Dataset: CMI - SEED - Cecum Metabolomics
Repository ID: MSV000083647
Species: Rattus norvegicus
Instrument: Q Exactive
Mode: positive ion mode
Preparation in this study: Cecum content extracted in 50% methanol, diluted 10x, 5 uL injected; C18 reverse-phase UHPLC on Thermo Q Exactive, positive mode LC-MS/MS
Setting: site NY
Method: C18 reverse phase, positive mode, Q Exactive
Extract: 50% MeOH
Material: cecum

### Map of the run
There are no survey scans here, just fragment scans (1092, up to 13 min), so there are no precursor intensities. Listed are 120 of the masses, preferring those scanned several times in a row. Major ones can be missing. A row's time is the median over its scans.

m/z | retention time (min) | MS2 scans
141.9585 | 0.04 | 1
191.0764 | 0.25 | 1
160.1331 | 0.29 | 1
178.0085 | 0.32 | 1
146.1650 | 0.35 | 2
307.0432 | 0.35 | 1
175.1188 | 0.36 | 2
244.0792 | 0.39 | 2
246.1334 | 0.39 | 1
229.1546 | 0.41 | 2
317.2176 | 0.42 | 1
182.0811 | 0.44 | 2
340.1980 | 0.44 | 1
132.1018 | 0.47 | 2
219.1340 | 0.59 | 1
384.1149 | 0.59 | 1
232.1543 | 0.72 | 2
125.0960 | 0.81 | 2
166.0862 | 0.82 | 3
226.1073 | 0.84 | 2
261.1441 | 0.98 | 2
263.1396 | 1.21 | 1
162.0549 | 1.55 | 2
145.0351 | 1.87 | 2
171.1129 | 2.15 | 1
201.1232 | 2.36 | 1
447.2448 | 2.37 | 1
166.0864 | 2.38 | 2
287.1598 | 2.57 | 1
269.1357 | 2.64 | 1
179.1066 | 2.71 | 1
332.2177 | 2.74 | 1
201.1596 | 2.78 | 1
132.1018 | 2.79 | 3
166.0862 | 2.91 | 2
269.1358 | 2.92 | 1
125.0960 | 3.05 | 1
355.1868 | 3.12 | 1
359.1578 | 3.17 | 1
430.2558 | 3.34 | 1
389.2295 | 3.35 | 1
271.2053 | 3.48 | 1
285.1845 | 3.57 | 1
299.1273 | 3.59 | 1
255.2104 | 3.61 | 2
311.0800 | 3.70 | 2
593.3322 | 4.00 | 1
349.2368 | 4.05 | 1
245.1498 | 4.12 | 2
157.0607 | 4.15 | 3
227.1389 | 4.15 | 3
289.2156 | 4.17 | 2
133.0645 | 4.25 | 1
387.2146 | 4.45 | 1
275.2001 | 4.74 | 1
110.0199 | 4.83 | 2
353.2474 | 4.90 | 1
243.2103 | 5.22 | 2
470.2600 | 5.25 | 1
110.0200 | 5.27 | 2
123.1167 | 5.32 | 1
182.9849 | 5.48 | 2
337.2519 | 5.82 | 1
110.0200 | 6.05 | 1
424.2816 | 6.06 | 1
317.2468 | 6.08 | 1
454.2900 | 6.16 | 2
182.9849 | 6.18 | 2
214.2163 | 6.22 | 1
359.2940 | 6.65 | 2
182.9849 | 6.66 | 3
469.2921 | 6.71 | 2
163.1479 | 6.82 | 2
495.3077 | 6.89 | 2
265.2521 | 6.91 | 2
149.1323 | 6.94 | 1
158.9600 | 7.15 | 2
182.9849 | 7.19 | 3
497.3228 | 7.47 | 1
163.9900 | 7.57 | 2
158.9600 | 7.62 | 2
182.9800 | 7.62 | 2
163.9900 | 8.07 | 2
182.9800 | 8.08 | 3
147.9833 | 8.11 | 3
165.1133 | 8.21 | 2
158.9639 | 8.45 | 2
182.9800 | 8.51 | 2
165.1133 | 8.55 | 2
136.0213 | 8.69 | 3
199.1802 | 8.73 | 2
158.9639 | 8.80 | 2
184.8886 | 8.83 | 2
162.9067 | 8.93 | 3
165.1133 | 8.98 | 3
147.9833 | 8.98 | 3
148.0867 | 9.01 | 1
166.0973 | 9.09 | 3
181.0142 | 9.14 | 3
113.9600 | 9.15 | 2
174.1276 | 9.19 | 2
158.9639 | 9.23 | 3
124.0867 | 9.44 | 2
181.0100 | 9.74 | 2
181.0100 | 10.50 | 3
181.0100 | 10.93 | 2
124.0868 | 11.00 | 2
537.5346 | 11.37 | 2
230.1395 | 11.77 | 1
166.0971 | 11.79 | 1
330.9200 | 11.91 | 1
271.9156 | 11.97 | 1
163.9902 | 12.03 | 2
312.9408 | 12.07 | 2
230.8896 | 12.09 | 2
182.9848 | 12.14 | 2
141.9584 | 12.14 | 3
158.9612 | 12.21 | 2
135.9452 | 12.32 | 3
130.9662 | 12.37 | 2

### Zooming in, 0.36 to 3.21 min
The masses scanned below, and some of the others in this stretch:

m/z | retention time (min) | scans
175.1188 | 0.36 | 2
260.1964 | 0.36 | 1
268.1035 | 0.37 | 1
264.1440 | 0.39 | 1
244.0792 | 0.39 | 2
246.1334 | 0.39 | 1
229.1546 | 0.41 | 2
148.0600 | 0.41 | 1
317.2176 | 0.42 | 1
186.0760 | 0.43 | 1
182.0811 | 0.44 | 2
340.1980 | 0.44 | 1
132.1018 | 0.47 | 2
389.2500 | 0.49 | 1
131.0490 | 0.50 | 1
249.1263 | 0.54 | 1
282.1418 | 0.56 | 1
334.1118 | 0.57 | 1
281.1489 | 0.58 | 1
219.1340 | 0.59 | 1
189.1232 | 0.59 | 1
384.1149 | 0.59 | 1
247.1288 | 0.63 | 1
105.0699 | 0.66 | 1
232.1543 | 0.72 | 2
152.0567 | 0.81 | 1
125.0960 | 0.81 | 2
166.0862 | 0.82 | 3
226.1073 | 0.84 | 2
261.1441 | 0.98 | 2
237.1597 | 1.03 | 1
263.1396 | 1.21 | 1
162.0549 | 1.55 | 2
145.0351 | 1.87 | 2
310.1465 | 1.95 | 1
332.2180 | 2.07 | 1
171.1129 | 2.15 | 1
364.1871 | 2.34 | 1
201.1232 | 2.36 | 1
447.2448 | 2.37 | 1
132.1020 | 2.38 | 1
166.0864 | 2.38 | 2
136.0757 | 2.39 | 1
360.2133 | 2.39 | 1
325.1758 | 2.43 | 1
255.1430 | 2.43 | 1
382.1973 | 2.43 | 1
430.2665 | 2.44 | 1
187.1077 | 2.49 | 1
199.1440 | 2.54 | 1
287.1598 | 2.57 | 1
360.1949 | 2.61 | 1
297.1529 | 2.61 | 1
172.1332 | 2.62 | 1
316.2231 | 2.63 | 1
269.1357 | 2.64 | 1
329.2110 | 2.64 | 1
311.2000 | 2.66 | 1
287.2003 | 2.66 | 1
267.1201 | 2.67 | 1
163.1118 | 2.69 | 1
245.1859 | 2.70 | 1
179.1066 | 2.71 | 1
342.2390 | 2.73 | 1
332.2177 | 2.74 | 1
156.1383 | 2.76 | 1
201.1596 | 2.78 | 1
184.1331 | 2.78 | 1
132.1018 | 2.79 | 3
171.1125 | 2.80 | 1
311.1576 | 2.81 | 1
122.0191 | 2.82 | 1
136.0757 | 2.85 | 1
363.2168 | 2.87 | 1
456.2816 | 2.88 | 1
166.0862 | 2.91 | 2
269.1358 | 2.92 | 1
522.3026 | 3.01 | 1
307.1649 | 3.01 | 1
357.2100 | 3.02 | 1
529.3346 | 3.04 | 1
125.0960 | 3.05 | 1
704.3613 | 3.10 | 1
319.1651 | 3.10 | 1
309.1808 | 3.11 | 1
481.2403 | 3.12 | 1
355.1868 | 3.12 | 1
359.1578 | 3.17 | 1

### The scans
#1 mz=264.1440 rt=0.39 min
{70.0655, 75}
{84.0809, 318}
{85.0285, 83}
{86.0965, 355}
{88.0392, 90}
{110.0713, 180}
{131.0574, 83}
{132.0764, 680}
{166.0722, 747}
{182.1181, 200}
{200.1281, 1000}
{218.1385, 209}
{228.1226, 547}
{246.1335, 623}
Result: C11H22NO6+; most likely C11H21NO6 as [M+H]+. No structure assigned. Confidence 0.90. Class: Carboxylic acids and derivatives. This scan alone may not settle the call.
Peaks:
  246.1335 C11H20NO5+ (loss of H2O)
  228.1226 C11H18NO4+ (loss of 2 H2O)
  218.1385 C10H20NO4+ (loss of CH2O2)
  200.1281 C10H18NO3+ (loss of CH2O2 + H2O)
  182.1181 C10H16NO2+
  88.0392 C3H6NO2+
  86.0965 C5H12N+
  85.0285 C4H5O2+
  84.0809 C5H10N+
  70.0655 C4H8N+
Chance of each structure for C11H21NO6 [M+H]+:
  CC(C)C(NCC(=O)C(O)C(O)C(C)O)C(=O)O (in silico) 0.10
  other 0.90

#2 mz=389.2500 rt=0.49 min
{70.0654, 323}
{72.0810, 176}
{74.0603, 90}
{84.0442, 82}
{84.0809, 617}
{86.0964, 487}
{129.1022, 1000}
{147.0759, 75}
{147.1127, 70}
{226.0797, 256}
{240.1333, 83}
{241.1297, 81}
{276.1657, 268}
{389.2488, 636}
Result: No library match. Tentative formulas, best first: C16H33N6O5+ 0.64. The first would be C16H32N6O5 as [M+H]+. Assuming C16H33N6O5+: assigned ions: 276.1657 C10H22N5O4+, 241.1297 C10H17N4O3+, 240.1333 C11H18N3O3+, 147.1127 C6H15N2O2+, 147.0759 C5H11N2O3+, 129.1022 C6H13N2O+, 86.0964 C5H12N+, 84.0809 C5H10N+, 84.0442 C4H6NO+, 74.0603 C3H8NO+, 72.0810 C4H10N+, 70.0654 C4H8N+.

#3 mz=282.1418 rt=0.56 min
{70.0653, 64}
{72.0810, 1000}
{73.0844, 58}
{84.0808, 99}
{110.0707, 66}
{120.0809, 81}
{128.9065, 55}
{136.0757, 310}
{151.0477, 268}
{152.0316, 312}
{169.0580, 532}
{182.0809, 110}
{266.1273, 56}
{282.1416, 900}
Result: Best ion formula, uncertain: C11H21N3NaO4+. Confidence 0.59.
Peaks:
  282.1416 C11H21N3NaO4+ (precursor)
  182.0809 C9H12NO3+
  169.0580 C5H10N2NaO3+
  152.0316 C5H7NNaO3+
  151.0477 C5H8N2NaO2+
  136.0757 C8H10NO+
  120.0809 C8H10N+
  110.0707 C5H8N3+
  84.0808 C5H10N+
  72.0810 C4H10N+
  70.0653 C4H8N+

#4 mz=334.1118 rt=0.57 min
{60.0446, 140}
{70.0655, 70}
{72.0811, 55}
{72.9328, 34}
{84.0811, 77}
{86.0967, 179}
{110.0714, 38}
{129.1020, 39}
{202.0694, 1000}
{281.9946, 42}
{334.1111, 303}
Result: [M+Na]+ of C12H17N5O5; a weak lead is N2,N2-Dimethylguanosine, CN(C)c1nc2c(ncn2C2OC(CO)C(O)C2O)c(=O)[nH]1 or something close to it. Confidence 0.53. Class: Purine nucleosides.
Peaks:
  334.1111 C12H17N5NaO5+ (precursor)
  202.0694 C7H9N5NaO+
  86.0967 C5H12N+
  84.0811 C5H10N+
  72.0811 C4H10N+
  70.0655 C4H8N+
  60.0446 C2H6NO+
Chance of each structure for C12H17N5O5 [M+Na]+:
  N2,N2-Dimethylguanosine, CN(C)c1nc2c(ncn2C2OC(CO)C(O)C2O)c(=O)[nH]1 0.37
  other 0.63

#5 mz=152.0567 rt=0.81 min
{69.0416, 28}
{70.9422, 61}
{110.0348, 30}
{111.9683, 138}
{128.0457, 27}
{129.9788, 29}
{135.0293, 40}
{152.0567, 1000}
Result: The ion is C5H6N5O+.

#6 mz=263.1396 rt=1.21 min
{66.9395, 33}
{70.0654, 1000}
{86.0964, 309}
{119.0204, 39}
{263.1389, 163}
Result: C14H19N2O3+; most likely C14H18N2O3 as [M+H]+. No structure assigned. This scan alone may not settle the call. Confidence 0.74.
Peaks:
  263.1389 C14H19N2O3+ (precursor)
  86.0964 C5H12N+
  70.0654 C4H8N+

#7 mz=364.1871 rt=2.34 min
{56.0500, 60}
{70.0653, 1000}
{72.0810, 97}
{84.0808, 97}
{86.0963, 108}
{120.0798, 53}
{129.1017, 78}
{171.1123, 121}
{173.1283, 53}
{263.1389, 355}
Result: [M+H]+ of C18H25N3O5; probably Thr-Pro-Phe, CC(O)C(N)C(=O)N1CCCC1C(=O)NC(Cc1ccccc1)C(=O)O or a near isomer. Confidence 0.72. Class: Polypeptides.
Peaks:
  263.1389 C14H19N2O3+
  173.1283 C8H17N2O2+
  171.1123 C8H15N2O2+
  129.1017 C6H13N2O+
  120.0798 C8H10N+
  86.0963 C5H12N+
  84.0808 C5H10N+
  72.0810 C4H10N+
  70.0653 C4H8N+
  56.0500 C3H6N+

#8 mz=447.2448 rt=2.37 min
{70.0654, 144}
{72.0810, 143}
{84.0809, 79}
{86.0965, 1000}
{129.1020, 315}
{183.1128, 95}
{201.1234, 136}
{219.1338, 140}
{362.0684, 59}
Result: C19H35N4O8+; most likely C19H34N4O8 as [M+H]+. No structure assigned. Confidence 0.90. Class: Polypeptides.
Peaks:
  219.1338 C9H19N2O4+
  201.1234 C9H17N2O3+
  183.1128 C9H15N2O2+
  129.1020 C6H13N2O+
  86.0965 C5H12N+
  84.0809 C5H10N+
  72.0810 C4H10N+
  70.0654 C4H8N+
Chance of each structure for C19H34N4O8 [M+H]+:
  CCC(C)C(NC(=O)C(CO)NC(=O)C(CC(=O)O)NC(=O)C(N)CC(C)C)C(=O)O (in silico) 0.08
  CC(C)CC(N)C(=O)NC(CC(=O)O)C(=O)NC(CO)C(=O)NC(CC(C)C)C(=O)O (in silico) 0.04
  other 0.88

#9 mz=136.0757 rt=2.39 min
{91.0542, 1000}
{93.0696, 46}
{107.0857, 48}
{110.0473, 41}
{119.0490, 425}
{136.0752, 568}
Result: The ion is C8H10NO+. Confidence 1.00.
Peaks:
  136.0752 C8H10NO+ (precursor)
  119.0490 C8H7O+ (loss of NH3)
  93.0696 C7H9+ (loss of HNCO)
  91.0542 C7H7+ (loss of CH3NO)

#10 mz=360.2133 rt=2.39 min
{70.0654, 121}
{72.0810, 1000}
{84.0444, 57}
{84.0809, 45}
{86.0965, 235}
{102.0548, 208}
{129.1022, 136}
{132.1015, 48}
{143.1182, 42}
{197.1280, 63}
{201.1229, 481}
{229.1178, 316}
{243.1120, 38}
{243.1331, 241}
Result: C16H30N3O6+; most likely C16H29N3O6 as [M+H]+. No structure assigned. Confidence 0.99.
Peaks:
  243.1331 C11H19N2O4+
  229.1178 C10H17N2O4+
  201.1229 C9H17N2O3+
  197.1280 C10H17N2O2+
  143.1182 C7H15N2O+
  132.1015 C6H14NO2+
  129.1022 C6H13N2O+
  102.0548 C4H8NO2+
  86.0965 C5H12N+
  84.0809 C5H10N+
  84.0444 C4H6NO+
  72.0810 C4H10N+
  70.0654 C4H8N+

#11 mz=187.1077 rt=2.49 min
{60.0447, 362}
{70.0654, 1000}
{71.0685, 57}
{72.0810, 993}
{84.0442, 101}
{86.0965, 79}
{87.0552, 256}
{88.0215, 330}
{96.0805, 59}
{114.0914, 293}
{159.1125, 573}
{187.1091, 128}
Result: The ion is C8H15N2O3+. Confidence 0.99. Class: Carboxylic acids and derivatives.
Peaks:
  187.1091 C8H15N2O3+ (precursor)
  159.1125 C7H15N2O2+ (loss of CO)
  114.0914 C6H12NO+ (loss of C2H3NO2)
  96.0805 C6H10N+ (loss of C2H5NO3)
  87.0552 C3H7N2O+
  86.0965 C5H12N+
  84.0442 C4H6NO+
  72.0810 C4H10N+
  70.0654 C4H8N+
  60.0447 C2H6NO+
Chance of each structure for C8H14N2O3 [M+H]+:
  3-(hydroxymethyl)-6-propan-2-ylpiperazine-2,5-dione, CC(C)C1NC(=O)C(CO)NC1=O 0.38
  other 0.62

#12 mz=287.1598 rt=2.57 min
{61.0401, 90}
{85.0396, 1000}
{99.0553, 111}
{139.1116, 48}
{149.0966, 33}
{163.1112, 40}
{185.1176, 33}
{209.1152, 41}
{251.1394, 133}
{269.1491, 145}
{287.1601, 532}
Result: C13H23N2O5+; most likely C13H22N2O5 as [M+H]+. No structure assigned. Confidence 0.83.
Peaks:
  287.1601 C13H23N2O5+ (precursor)
  269.1491 C13H21N2O4+ (loss of H2O)
  251.1394 C13H19N2O3+ (loss of 2 H2O)
  139.1116 C9H15O+
  99.0553 C4H7N2O+
  85.0396 C3H5N2O+
Chance of each structure for C13H22N2O5 [M+H]+:
  O=C(O)CCCCCCCC(C(=O)O)C1CNC(=O)N1 (in silico) 0.13
  other 0.87

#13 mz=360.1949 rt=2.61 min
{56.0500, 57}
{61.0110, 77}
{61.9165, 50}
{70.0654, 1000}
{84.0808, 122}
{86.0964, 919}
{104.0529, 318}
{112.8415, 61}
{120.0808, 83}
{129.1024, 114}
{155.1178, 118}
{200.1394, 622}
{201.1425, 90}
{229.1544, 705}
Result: [M+H]+ of C16H29N3O4S; a weak lead is Met-Pro-Ile, CCC(C)C(NC(=O)C1CCCN1C(=O)C(N)CCSC)C(=O)O or something close to it. Confidence 0.51.
Peaks:
  229.1544 C11H21N2O3+
  200.1394 C9H18N3O2+
  155.1178 C8H15N2O+
  129.1024 C6H13N2O+
  120.0808 C8H10N+
  104.0529 C4H10NS+
  86.0964 C5H12N+
  84.0808 C5H10N+
  70.0654 C4H8N+
  61.0110 C2H5S+
  56.0500 C3H6N+
Chance of each structure for C16H29N3O4S [M+H]+:
  Met-Pro-Ile, CCC(C)C(NC(=O)C1CCCN1C(=O)C(N)CCSC)C(=O)O 0.23
  other 0.77

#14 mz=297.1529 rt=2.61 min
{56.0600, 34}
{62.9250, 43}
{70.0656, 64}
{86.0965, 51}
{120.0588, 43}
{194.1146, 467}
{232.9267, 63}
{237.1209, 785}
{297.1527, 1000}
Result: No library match. Formula: undetermined. Fragments with one fitting formula: 86.0965 C5H12N+, 70.0656 C4H8N+.

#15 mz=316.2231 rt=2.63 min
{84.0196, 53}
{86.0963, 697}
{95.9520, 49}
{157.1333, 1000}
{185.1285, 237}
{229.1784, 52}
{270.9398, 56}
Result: C15H30N3O4+; most likely C15H29N3O4 as [M+H]+. No structure assigned. Confidence 0.98.
Peaks:
  185.1285 C9H17N2O2+
  157.1333 C8H17N2O+
  86.0963 C5H12N+
Chance of each structure for C15H29N3O4 [M+H]+:
  Ala-Ile-Ile, CCC(C)C(NC(=O)C(NC(=O)C(C)N)C(C)CC)C(=O)O 0.08
  Ala-Ile-Leu, CCC(C)C(NC(=O)C(C)N)C(=O)NC(CC(C)C)C(=O)O 0.06
  Ala-Leu-Ile, CCC(C)C(NC(=O)C(CC(C)C)NC(=O)C(C)N)C(=O)O 0.05
  Ala-Leu-Leu, CC(C)CC(NC(=O)C(CC(C)C)NC(=O)C(C)N)C(=O)O 0.03
  other 0.78

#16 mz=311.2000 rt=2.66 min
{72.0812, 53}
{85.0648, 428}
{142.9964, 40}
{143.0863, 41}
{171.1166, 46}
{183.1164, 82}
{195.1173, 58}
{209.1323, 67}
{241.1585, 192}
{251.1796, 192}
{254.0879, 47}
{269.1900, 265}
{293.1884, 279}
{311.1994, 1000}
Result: The ion is C21H27O2+. Confidence 0.99.
Peaks:
  311.1994 C21H27O2+ (precursor)
  269.1900 C19H25O+ (loss of C2H2O)
  251.1796 C19H23+ (loss of C2H4O2)
  241.1585 C17H21O+ (loss of C4H6O)
  209.1323 C16H17+
  195.1173 C15H15+
  183.1164 C14H15+
  171.1166 C13H15+
  143.0863 C11H11+
  85.0648 C5H9O+
Chance of each structure:
  CC(=O)C1CC=C2C3=C(CCC21C)C1(C)CCC(=O)C=C1CC3 as [M+H]+ 0.26
  CC(=O)C1CCC2C3C=CC4=CC(=O)CCC4(C)C3C(O)CC12C as [M+H-H2O]+ 0.09
  12ss-Hydroxy-pregna-4,6-dien-3,20-dion, CC(=O)C1CCC2C3C=CC4=CC(=O)CCC4(C)C3CC(O)C12C as [M+H-H2O]+ 0.08
  other 0.57

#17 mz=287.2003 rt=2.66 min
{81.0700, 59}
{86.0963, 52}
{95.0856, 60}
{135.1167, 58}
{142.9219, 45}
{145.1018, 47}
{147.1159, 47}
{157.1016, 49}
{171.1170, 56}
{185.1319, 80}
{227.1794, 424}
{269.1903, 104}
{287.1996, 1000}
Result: Formula only (level 4): ion C19H27O2+; adduct uncertain.
Peaks:
  287.1996 C19H27O2+ (precursor)
  269.1903 C19H25O+ (loss of H2O)
  227.1794 C17H23+ (loss of C2H4O2)
  185.1319 C14H17+
  171.1170 C13H15+
  157.1016 C12H13+
  147.1159 C11H15+
  145.1018 C11H13+
  135.1167 C10H15+
  95.0856 C7H11+
  81.0700 C6H9+

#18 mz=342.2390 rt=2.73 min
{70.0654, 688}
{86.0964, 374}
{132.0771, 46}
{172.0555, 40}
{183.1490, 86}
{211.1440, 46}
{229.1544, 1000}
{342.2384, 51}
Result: Neutral formula C17H31N3O4 ([M+H]+); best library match diprotin A, SMILES CCC(C)C(N)C(=O)N1CCCC1C(=O)NC(C(=O)O)C(C)CC. Isomers are not excluded.
Peaks:
  342.2384 C17H32N3O4+ (precursor)
  229.1544 C11H21N2O3+
  211.1440 C11H19N2O2+
  183.1490 C10H19N2O+
  86.0964 C5H12N+
  70.0654 C4H8N+

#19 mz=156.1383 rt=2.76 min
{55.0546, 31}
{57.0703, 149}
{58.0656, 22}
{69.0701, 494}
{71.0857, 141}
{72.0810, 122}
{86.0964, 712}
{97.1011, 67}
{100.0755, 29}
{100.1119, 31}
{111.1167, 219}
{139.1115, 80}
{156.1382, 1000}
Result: The ion is C9H18NO+. Confidence 1.00.
Peaks:
  156.1382 C9H18NO+ (precursor)
  139.1115 C9H15O+ (loss of NH3)
  111.1167 C8H15+ (loss of CH3NO)
  100.1119 C6H14N+ (loss of C3H4O)
  100.0755 C5H10NO+ (loss of C4H8)
  97.1011 C7H13+ (loss of C2H5NO)
  86.0964 C5H12N+ (loss of C4H6O)
  72.0810 C4H10N+ (loss of C5H8O)
  71.0857 C5H11+ (loss of C4H7NO)
  69.0701 C5H9+ (loss of C4H9NO)
  57.0703 C4H9+ (loss of C5H9NO)
  55.0546 C4H7+

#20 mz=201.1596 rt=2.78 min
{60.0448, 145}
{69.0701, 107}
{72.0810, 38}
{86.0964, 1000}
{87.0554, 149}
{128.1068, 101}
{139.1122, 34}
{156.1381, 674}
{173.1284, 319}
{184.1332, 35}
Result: The ion is C10H21N2O2+. Confidence 0.98.
Peaks:
  173.1284 C8H17N2O2+ (loss of C2H4)
  156.1381 C9H18NO+ (loss of CH3NO)
  128.1068 C7H14NO+ (loss of C3H7NO)
  87.0554 C3H7N2O+
  86.0964 C5H12N+
  69.0701 C5H9+
  60.0448 C2H6NO+

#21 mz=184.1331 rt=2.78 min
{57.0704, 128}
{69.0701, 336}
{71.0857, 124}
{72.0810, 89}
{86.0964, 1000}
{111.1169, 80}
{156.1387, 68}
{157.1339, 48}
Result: The ion is C10H18NO2+. Confidence 1.00.
Peaks:
  156.1387 C9H18NO+ (loss of CO)
  111.1169 C8H15+ (loss of C2H3NO2)
  86.0964 C5H12N+ (loss of C5H6O2)
  72.0810 C4H10N+
  71.0857 C5H11+
  69.0701 C5H9+
  57.0704 C4H9+

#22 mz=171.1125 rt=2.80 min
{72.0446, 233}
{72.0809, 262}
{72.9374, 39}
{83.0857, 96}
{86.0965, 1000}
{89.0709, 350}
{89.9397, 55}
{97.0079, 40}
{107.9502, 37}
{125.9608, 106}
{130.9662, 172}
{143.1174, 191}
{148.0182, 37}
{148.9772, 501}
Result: C8H15N2O2+; most likely C8H14N2O2 as [M+H]+. No structure assigned. Confidence 0.72.
Peaks:
  143.1174 C7H15N2O+ (loss of CO)
  89.0709 C3H9N2O+ (loss of C5H6O)
  86.0965 C5H12N+ (loss of C3H3NO2)
  83.0857 C6H11+ (loss of C2H4N2O2)
  72.0809 C4H10N+ (loss of C4H5NO2)
  72.0446 C3H6NO+ (loss of C5H9NO)
Chance of each structure for C8H14N2O2 [M+H]+:
  2-methyl-5-propan-2-yl-2,5-dihydropyrazine-3,6-diol, CC1N=C(O)C(C(C)C)N=C1O 0.09
  3-(2-methylpropyl)piperazine-2,5-dione, CC(C)CC1NC(=O)CNC1=O 0.04
  other 0.87

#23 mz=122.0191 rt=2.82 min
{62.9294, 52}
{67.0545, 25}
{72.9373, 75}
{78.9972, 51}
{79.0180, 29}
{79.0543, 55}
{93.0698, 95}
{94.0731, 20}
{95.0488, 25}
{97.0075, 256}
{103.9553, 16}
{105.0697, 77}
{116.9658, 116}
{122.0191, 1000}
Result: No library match. Formula: undetermined.

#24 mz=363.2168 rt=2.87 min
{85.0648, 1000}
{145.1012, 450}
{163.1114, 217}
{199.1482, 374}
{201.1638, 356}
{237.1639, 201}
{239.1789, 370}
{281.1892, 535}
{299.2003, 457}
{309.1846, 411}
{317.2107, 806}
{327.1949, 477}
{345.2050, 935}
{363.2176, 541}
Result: C21H31O5+; most likely C21H30O5 as [M+H]+. No structure assigned. Confidence 0.91.
Peaks:
  363.2176 C21H31O5+ (precursor)
  345.2050 C21H29O4+ (loss of H2O)
  327.1949 C21H27O3+ (loss of 2 H2O)
  317.2107 C20H29O3+ (loss of CH2O2)
  309.1846 C21H25O2+ (loss of 3 H2O)
  299.2003 C20H27O2+ (loss of CH2O2 + H2O)
  281.1892 C20H25O+
  239.1789 C18H23+
  237.1639 C18H21+
  201.1638 C15H21+
  199.1482 C15H19+
  163.1114 C11H15O+
  145.1012 C11H13+
  85.0648 C5H9O+
Chance of each structure for C21H30O5 [M+H]+:
  5beta-Dihydroaldosterone, CC12CCC(=O)CC1CCC1C2C(O)CC2(C=O)C(C(=O)CO)CCC12 0.10
  CC(=O)C1CCC2C3CCC4CC(=O)CCC4(C)C3C(O)CC12C(=O)O 0.05
  other 0.85

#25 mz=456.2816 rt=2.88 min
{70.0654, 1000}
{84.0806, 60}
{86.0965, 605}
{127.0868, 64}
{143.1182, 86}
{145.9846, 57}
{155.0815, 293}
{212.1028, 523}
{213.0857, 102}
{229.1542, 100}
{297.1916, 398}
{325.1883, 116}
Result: C21H38N5O6+; most likely C21H37N5O6 as [M+H]+. No structure assigned. Confidence 0.98. Class: Polypeptides.
Peaks:
  297.1916 C14H25N4O3+
  229.1542 C11H21N2O3+
  213.0857 C7H11N5O3+•
  212.1028 C9H14N3O3+
  155.0815 C7H11N2O2+
  143.1182 C7H15N2O+
  127.0868 C6H11N2O+
  86.0965 C5H12N+
  84.0806 C5H10N+
  70.0654 C4H8N+

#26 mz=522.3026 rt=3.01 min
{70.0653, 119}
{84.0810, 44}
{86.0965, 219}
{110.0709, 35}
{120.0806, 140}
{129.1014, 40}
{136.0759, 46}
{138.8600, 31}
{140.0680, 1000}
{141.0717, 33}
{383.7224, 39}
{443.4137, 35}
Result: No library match. Formula: undetermined. Fragments with one fitting formula: 120.0806 C8H10N+, 86.0965 C5H12N+, 70.0653 C4H8N+.

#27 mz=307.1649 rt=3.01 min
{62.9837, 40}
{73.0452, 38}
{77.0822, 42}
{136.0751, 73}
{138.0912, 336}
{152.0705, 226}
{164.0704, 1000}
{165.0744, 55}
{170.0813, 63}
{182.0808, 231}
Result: The ion is C16H23N2O4+. Confidence 0.99.
Peaks:
  182.0808 C9H12NO3+
  170.0813 C8H12NO3+
  164.0704 C9H10NO2+
  152.0705 C8H10NO2+
  138.0912 C8H12NO+
  136.0751 C8H10NO+

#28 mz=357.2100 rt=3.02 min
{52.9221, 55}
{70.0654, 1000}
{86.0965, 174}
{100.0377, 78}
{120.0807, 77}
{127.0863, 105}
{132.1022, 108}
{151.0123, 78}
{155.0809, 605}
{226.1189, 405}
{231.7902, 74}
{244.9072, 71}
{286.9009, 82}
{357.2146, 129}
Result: C16H29N4O5+; most likely C16H28N4O5 as [M+H]+. No structure assigned. Confidence 0.73.
Peaks:
  357.2146 C16H29N4O5+ (precursor)
  226.1189 C10H16N3O3+
  155.0809 C7H11N2O2+
  132.1022 C6H14NO2+
  127.0863 C6H11N2O+
  120.0807 C8H10N+
  86.0965 C5H12N+
  70.0654 C4H8N+

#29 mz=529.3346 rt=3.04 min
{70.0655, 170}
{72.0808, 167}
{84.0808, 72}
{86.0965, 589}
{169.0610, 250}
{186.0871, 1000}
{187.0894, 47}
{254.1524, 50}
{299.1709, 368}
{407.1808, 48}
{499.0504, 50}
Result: Best ion formula, uncertain: C24H45N6O7+. Confidence 0.53.
Peaks:
  299.1709 C13H23N4O4+
  186.0871 C7H12N3O3+
  169.0610 C7H9N2O3+
  86.0965 C5H12N+
  84.0808 C5H10N+
  72.0808 C4H10N+
  70.0655 C4H8N+

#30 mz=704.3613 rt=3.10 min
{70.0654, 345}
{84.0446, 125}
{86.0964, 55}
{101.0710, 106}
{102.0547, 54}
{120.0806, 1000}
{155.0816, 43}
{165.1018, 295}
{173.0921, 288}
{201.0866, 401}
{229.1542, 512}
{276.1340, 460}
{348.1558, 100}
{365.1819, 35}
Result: The ion is C33H50N7O10+. Confidence 0.96. Class: Polypeptides.
Peaks:
  276.1340 C14H18N3O3+
  229.1542 C11H21N2O3+
  201.0866 C8H13N2O4+
  173.0921 C7H13N2O3+
  165.1018 C9H13N2O+
  155.0816 C7H11N2O2+
  120.0806 C8H10N+
  102.0547 C4H8NO2+
  101.0710 C4H9N2O+
  86.0964 C5H12N+
  84.0446 C4H6NO+
  70.0654 C4H8N+

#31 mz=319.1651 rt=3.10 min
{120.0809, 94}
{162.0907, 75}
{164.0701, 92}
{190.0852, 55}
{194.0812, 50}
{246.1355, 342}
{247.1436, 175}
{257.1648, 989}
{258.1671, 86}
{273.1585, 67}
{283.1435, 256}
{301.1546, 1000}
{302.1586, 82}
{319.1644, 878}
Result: C17H23N2O4+; most likely C17H22N2O4 as [M+H]+. No structure assigned. Confidence 0.88.
Peaks:
  319.1644 C17H23N2O4+ (precursor)
  301.1546 C17H21N2O3+ (loss of H2O)
  283.1435 C17H19N2O2+ (loss of 2 H2O)
  273.1585 C16H21N2O2+ (loss of CH2O2)
  257.1648 C16H21N2O+ (loss of CH2O3)
  247.1436 C14H19N2O2+ (loss of C3H4O2)
  246.1355 C14H18N2O2+•
  194.0812 C10H12NO3+
  190.0852 C11H12NO2+
  164.0701 C9H10NO2+
  162.0907 C10H12NO+
  120.0809 C8H10N+

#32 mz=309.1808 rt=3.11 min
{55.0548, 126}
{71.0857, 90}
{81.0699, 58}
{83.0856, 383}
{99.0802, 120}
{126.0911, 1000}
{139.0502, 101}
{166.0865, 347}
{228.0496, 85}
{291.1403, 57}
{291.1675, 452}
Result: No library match. Formula: undetermined. Fragments with one fitting formula: 166.0865 C9H12NO2+, 139.0502 C6H7N2O2+, 126.0911 C7H12NO+, 99.0802 C6H11O+, 83.0856 C6H11+, 81.0699 C6H9+, 71.0857 C5H11+, 55.0548 C4H7+.

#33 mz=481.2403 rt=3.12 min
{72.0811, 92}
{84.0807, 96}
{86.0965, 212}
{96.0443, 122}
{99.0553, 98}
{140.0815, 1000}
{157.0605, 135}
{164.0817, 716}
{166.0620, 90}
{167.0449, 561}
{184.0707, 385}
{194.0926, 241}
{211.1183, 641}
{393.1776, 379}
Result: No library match. Tentative formulas, best first: C21H33N6O7+ 0.10. Fragments with one fitting formula: 157.0605 C6H9N2O3+, 140.0815 C6H10N3O+, 99.0553 C4H7N2O+, 96.0443 C5H6NO+, 86.0965 C5H12N+, 84.0807 C5H10N+, 72.0811 C4H10N+.

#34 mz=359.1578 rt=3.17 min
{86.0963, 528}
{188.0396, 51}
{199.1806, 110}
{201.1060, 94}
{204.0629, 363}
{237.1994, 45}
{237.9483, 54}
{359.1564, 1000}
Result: C17H24N2NaO5+; most likely C17H24N2O5 as [M+Na]+. No structure assigned. This scan alone may not settle the call. Confidence 0.72.
Peaks:
  359.1564 C17H24N2NaO5+ (precursor)
  204.0629 C9H11NNaO3+
  86.0963 C5H12N+

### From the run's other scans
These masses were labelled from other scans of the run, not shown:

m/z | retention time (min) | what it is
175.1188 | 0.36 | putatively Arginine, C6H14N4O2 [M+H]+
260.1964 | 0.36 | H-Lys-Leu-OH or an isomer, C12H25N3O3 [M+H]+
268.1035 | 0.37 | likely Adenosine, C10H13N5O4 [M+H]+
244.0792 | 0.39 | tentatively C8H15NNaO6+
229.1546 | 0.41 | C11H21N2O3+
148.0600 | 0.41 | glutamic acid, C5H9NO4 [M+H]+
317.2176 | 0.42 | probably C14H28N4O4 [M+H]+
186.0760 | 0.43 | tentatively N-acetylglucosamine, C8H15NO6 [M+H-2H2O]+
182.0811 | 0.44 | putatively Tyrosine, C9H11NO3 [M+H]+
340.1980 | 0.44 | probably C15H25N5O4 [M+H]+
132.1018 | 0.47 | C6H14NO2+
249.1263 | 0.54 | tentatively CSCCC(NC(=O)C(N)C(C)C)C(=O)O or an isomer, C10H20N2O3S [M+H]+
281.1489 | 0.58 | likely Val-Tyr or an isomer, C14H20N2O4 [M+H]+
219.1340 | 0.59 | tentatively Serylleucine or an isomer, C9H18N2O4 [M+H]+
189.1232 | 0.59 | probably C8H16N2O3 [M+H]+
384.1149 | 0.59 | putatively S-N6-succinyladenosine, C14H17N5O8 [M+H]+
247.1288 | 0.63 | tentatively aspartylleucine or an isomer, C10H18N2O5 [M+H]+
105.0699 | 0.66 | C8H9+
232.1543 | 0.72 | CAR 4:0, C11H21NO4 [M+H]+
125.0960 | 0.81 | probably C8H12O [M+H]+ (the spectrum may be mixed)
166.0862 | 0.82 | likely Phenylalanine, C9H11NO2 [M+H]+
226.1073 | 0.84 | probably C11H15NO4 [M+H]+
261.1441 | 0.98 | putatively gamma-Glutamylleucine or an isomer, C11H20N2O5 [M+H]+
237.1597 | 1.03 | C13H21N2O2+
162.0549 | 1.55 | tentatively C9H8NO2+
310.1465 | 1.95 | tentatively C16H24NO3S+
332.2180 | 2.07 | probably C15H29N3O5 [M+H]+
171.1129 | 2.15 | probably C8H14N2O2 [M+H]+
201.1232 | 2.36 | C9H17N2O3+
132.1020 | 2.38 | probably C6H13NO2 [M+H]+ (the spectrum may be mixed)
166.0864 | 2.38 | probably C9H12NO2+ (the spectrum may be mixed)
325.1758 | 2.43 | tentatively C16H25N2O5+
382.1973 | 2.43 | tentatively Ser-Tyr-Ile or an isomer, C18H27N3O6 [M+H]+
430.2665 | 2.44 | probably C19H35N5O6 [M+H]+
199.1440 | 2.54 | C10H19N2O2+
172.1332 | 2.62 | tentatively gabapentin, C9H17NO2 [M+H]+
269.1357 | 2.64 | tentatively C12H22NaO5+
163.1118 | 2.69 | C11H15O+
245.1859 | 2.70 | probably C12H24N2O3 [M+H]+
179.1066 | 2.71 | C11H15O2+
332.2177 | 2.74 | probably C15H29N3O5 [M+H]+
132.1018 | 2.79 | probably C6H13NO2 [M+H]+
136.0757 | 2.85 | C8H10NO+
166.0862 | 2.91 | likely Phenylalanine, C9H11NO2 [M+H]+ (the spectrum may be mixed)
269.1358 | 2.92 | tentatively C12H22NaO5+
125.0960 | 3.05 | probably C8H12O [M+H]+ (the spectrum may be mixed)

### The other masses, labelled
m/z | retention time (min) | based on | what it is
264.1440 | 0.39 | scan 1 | probably C11H21NO6 [M+H]+
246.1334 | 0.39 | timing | probably [M+H-H2O]+ of the molecule that gives 264.1440 (C11H21NO6)
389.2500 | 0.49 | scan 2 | unlabelled
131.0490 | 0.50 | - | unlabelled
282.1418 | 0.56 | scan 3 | tentatively C11H21N3NaO4+
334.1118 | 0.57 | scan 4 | tentatively N2,N2-Dimethylguanosine or an isomer, C12H17N5O5 [M+Na]+
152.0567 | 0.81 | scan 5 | probably C5H6N5O+
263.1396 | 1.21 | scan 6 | probably C14H18N2O3 [M+H]+
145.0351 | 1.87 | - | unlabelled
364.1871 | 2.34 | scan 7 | likely Thr-Pro-Phe or an isomer, C18H25N3O5 [M+H]+
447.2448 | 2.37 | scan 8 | probably C19H34N4O8 [M+H]+
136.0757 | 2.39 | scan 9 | C8H10NO+
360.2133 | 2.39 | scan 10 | probably C16H29N3O6 [M+H]+
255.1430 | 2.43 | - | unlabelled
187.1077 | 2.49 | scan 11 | C8H15N2O3+
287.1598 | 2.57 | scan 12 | probably C13H22N2O5 [M+H]+
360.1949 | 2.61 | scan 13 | tentatively Met-Pro-Ile or an isomer, C16H29N3O4S [M+H]+
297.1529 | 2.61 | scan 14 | unlabelled
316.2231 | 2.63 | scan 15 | probably C15H29N3O4 [M+H]+
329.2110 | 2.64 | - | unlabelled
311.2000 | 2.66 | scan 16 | C21H27O2+
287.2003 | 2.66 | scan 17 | C19H27O2+
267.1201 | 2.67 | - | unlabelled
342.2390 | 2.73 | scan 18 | putatively diprotin A or an isomer, C17H31N3O4 [M+H]+
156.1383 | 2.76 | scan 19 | C9H18NO+
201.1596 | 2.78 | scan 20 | C10H21N2O2+
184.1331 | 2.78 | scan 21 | C10H18NO2+
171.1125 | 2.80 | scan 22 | probably C8H14N2O2 [M+H]+
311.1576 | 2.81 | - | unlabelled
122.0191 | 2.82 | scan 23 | unlabelled
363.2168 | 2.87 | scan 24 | probably C21H30O5 [M+H]+
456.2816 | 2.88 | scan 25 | probably C21H37N5O6 [M+H]+
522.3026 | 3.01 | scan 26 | unlabelled
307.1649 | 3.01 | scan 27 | C16H23N2O4+
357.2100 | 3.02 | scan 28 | probably C16H28N4O5 [M+H]+
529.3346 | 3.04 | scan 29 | tentatively C24H45N6O7+
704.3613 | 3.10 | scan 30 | C33H50N7O10+
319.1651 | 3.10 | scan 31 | probably C17H22N2O4 [M+H]+
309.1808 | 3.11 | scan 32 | unlabelled
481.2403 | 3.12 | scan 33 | unlabelled
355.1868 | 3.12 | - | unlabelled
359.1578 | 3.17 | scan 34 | probably C17H24N2O5 [M+Na]+

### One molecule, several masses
- At 0.39 min, 2 masses probably come from one molecule, C11H21NO6: 264.1440 [M+H]+ and 246.1334 [M+H-H2O]+.